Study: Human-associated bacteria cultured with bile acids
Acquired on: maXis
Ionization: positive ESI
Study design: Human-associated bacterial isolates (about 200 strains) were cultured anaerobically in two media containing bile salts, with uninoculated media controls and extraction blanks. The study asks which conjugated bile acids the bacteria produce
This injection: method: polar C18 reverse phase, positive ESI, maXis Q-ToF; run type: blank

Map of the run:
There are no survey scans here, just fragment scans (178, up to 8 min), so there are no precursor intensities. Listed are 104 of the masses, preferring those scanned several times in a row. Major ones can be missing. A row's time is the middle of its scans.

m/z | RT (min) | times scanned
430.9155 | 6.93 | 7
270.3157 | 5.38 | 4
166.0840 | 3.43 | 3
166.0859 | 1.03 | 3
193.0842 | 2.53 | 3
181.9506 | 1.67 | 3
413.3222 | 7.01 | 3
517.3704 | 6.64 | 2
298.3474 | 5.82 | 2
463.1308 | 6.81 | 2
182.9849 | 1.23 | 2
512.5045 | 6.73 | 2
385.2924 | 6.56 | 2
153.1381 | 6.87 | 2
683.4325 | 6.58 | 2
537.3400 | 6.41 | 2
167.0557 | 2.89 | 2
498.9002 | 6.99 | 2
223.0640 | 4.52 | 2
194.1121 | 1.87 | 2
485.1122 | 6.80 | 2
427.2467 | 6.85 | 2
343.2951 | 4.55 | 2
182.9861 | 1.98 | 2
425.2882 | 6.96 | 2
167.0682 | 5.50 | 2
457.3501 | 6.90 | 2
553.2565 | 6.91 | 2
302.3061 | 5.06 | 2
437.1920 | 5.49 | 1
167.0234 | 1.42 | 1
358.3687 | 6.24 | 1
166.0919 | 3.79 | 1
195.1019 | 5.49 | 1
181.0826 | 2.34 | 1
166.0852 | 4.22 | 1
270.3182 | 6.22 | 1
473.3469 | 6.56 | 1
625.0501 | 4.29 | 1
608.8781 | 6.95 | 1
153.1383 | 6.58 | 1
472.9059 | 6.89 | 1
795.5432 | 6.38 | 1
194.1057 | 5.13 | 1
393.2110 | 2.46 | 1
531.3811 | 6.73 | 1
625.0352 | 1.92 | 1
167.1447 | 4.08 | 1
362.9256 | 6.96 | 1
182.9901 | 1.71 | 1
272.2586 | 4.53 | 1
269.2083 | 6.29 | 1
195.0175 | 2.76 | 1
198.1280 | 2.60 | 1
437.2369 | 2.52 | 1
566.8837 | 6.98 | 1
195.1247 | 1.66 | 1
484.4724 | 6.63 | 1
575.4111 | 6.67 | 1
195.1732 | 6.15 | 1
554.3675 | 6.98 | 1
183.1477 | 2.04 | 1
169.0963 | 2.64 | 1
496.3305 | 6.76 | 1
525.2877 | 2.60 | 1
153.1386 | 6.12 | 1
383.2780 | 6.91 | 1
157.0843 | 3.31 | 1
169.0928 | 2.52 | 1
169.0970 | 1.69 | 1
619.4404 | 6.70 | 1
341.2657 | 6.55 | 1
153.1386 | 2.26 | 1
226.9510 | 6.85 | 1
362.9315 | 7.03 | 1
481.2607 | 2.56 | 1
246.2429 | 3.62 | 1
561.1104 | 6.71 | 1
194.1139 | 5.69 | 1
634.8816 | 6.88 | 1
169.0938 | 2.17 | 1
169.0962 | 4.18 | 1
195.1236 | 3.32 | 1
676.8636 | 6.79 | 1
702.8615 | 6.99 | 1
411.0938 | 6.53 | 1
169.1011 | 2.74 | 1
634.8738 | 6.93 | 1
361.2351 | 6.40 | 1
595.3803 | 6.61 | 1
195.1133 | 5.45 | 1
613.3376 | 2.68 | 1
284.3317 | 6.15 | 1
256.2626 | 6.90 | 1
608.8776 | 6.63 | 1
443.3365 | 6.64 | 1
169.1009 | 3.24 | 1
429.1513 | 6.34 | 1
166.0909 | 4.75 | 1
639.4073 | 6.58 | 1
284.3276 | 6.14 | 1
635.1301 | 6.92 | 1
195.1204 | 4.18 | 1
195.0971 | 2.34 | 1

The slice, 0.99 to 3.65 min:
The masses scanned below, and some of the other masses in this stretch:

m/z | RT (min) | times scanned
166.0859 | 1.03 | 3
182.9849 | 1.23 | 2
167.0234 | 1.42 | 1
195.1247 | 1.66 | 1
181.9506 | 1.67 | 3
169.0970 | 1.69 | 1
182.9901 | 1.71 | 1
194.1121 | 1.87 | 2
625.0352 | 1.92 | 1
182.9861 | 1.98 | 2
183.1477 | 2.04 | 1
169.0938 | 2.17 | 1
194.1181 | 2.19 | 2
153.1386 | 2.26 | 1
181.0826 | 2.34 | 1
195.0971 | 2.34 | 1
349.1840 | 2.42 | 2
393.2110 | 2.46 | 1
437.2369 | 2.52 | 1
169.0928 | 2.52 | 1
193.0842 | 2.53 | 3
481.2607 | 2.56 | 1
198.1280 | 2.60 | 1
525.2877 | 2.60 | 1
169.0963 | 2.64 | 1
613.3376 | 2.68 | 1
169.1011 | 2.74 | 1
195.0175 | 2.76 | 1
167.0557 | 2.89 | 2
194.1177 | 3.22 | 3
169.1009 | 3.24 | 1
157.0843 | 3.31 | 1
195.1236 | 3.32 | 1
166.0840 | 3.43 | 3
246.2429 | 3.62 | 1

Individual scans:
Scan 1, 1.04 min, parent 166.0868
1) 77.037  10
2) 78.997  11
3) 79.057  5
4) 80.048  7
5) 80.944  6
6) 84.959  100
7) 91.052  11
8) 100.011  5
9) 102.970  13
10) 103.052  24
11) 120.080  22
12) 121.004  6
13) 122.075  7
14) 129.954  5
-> Composition C9H12NO2+; not identified further. This scan alone may not settle the call. Some main peaks are unassigned, so the spectrum may be mixed.

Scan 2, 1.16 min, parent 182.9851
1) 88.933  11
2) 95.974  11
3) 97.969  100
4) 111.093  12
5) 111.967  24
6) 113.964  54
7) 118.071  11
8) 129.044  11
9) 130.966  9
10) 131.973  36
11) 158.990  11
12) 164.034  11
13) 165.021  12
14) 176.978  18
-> Reads as inorganic or metal-containing ion.

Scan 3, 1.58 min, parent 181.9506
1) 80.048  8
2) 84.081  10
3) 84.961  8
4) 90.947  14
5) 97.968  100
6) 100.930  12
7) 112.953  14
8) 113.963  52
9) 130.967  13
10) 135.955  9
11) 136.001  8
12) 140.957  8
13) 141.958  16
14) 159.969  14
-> Reads as inorganic or metal-containing ion.

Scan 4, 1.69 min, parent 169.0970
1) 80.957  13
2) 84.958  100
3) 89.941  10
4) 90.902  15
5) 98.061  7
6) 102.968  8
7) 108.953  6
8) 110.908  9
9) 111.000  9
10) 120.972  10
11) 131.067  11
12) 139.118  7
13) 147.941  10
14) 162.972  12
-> Tentative composition C8H13N2O2+. Possibly formed in the source. Some main peaks are unassigned, so the spectrum may be mixed.

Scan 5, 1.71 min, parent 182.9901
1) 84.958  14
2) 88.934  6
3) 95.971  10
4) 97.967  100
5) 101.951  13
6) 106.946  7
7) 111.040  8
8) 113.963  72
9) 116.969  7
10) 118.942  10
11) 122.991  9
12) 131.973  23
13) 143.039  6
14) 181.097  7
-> Reads as inorganic or metal-containing ion.

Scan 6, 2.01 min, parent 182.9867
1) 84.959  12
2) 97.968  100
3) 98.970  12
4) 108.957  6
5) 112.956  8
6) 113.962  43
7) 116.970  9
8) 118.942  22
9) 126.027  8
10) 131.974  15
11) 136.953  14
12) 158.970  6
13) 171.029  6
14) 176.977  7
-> Reads as inorganic or metal-containing ion.

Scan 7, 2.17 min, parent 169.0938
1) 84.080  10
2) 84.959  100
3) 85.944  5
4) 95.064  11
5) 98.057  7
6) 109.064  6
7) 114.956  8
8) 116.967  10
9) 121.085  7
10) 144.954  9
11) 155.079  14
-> Low-mass fragments fit 121.085 C5H13O3+, 84.080 C5H10N+.

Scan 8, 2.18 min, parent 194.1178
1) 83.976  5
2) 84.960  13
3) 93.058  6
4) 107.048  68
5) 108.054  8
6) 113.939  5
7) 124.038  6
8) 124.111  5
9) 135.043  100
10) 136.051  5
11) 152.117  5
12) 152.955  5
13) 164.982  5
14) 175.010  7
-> Composition C11H16NO2+; not identified further. This scan alone may not settle the call.
Peaks:
- 135.043 C8H7O2+ (C3H9N lost)
- 124.111 C8H14N+ (C3H2O2 lost)
- 107.048 C7H7O+ (C4H9NO lost)
Chance of each structure:
- (4-carboxyphenyl)methyl-trimethylazanium, C[N+](C)(C)Cc1ccc(C(=O)O)cc1 as [M]+ (0.13)
- 2-phenyl-2-(trimethylazaniumyl)acetate, C[N+](C)(C)C(C(=O)[O-])c1ccccc1 as [M+H]+ (0.03)
- C[N+](C)(C)CC(=O)c1ccc(O)cc1 as [M]+ (in silico) (0.03)
- none of these (0.81)

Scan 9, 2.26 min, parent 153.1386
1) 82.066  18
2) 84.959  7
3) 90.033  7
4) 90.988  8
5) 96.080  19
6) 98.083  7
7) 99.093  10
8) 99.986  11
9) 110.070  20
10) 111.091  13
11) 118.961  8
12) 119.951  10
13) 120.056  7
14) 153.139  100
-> Tentative composition C9H17N2+.

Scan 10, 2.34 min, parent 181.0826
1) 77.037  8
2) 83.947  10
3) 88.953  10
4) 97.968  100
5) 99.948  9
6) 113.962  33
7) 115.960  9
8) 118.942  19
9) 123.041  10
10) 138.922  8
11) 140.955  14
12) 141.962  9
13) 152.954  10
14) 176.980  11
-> Reads as inorganic or metal-containing ion. This scan alone may not settle the call.

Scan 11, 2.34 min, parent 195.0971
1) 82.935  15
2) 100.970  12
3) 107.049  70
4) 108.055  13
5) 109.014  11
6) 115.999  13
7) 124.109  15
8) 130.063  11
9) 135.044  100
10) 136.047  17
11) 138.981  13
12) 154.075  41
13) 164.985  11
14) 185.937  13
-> Low-mass fragments fit 108.055 C5H6N3+.

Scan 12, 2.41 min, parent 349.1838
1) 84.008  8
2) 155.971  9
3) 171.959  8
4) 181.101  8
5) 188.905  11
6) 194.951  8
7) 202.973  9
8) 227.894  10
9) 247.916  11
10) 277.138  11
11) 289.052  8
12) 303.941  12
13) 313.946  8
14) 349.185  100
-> Tentative composition C18H23F2N4O+. This scan alone may not settle the call.

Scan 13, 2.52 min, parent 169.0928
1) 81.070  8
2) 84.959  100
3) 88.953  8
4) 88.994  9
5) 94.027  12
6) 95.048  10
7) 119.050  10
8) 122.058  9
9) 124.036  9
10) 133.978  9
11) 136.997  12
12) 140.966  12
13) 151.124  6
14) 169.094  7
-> Not annotated.

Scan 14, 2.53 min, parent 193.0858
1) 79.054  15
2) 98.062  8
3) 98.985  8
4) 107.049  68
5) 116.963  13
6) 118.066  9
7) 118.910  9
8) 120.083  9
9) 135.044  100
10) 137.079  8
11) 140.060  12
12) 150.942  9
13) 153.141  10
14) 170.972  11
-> C11H13O3+; most likely C11H12O3 as [M+H]+. No structure assigned.
Peaks:
- 135.044 C8H7O2+ (C3H6O lost)
- 107.049 C7H7O+ (C4H6O2 lost)
- 79.054 C6H7+
Chance of each structure for C11H12O3 [M+H]+:
- Helional, CC(C=O)Cc1ccc2c(c1)OCO2 (0.17)
- Piperonyl acetone, CC(=O)CCc1ccc2c(c1)OCO2 (0.11)
- none of these (0.72)

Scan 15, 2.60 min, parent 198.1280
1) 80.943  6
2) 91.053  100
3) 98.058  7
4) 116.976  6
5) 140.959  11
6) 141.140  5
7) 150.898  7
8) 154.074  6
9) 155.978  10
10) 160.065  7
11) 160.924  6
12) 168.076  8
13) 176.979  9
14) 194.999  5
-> Composition C14H16N+; not identified further.

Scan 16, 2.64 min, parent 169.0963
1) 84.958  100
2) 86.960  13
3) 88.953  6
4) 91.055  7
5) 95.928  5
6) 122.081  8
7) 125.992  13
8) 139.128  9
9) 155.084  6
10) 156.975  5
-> Tentative composition C8H13N2O2+. This scan alone may not settle the call. Some main peaks are unassigned, so the spectrum may be mixed.

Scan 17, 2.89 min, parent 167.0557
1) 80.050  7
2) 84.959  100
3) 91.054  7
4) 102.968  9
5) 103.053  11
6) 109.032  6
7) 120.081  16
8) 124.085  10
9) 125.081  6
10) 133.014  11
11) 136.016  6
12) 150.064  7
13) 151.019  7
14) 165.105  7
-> Low-mass fragments fit 91.054 C7H7+.

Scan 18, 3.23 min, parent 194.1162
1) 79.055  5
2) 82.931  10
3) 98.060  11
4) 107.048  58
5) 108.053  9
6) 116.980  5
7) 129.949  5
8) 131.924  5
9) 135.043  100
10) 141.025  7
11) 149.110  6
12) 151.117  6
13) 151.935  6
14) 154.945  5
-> Precursor loses C3H9N to 135.043.

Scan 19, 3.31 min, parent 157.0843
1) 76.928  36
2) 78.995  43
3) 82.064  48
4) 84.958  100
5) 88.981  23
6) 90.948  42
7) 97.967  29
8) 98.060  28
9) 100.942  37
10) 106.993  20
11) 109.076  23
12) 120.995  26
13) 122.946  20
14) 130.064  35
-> Low-mass fragments fit 109.076 C6H9N2+, 82.064 C5H8N+.

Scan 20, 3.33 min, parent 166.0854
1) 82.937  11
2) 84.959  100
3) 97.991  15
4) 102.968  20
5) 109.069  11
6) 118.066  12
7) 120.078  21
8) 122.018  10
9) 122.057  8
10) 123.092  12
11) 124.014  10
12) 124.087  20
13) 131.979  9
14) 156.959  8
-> Tentative composition C9H12NO2+. This scan alone may not settle the call. Some main peaks are unassigned, so the spectrum may be mixed.

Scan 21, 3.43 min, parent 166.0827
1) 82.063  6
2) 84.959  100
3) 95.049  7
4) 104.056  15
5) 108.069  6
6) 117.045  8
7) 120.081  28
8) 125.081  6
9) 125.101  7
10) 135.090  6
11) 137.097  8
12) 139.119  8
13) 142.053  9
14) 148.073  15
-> Precursor loses H2O to 148.073.

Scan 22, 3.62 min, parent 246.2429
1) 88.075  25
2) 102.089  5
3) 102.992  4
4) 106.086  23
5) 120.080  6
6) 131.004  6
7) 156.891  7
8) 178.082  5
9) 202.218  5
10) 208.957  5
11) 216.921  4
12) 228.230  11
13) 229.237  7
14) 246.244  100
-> Tentative composition C14H32NO2+.

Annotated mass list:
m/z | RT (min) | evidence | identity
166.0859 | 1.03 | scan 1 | probably C9H12NO2+ (the spectrum may be mixed)
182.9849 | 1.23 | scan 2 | probably an inorganic or metal-containing ion
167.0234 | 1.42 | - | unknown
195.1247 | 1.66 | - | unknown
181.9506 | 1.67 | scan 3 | probably an inorganic or metal-containing ion
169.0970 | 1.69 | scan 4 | tentatively C8H13N2O2+ (the spectrum may be mixed)
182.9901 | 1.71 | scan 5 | probably an inorganic or metal-containing ion
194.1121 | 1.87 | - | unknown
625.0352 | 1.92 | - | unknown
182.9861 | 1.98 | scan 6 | probably an inorganic or metal-containing ion
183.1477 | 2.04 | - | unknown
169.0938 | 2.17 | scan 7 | unknown
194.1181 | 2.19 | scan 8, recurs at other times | probably C11H16NO2+ (perhaps background, or a peak's tail)
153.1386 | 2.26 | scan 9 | tentatively C9H17N2+
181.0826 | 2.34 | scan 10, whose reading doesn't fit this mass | unknown
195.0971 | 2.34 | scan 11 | unknown
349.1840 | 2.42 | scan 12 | tentatively C18H23F2N4O+
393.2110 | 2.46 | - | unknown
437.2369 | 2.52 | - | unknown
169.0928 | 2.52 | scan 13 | unknown
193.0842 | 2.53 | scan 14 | probably C11H12O3 [M+H]+
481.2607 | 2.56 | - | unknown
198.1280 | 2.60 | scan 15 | probably C14H16N+
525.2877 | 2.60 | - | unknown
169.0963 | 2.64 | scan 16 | tentatively C8H13N2O2+ (the spectrum may be mixed)
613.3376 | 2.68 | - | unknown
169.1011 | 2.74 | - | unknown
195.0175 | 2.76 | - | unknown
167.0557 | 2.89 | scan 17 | unknown
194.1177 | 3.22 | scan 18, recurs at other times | unknown (perhaps background, or a peak's tail)
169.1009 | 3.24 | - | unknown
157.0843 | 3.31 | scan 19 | unknown
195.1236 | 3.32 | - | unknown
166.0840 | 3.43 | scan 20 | tentatively C9H12NO2+ (the spectrum may be mixed)
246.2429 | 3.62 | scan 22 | tentatively C14H32NO2+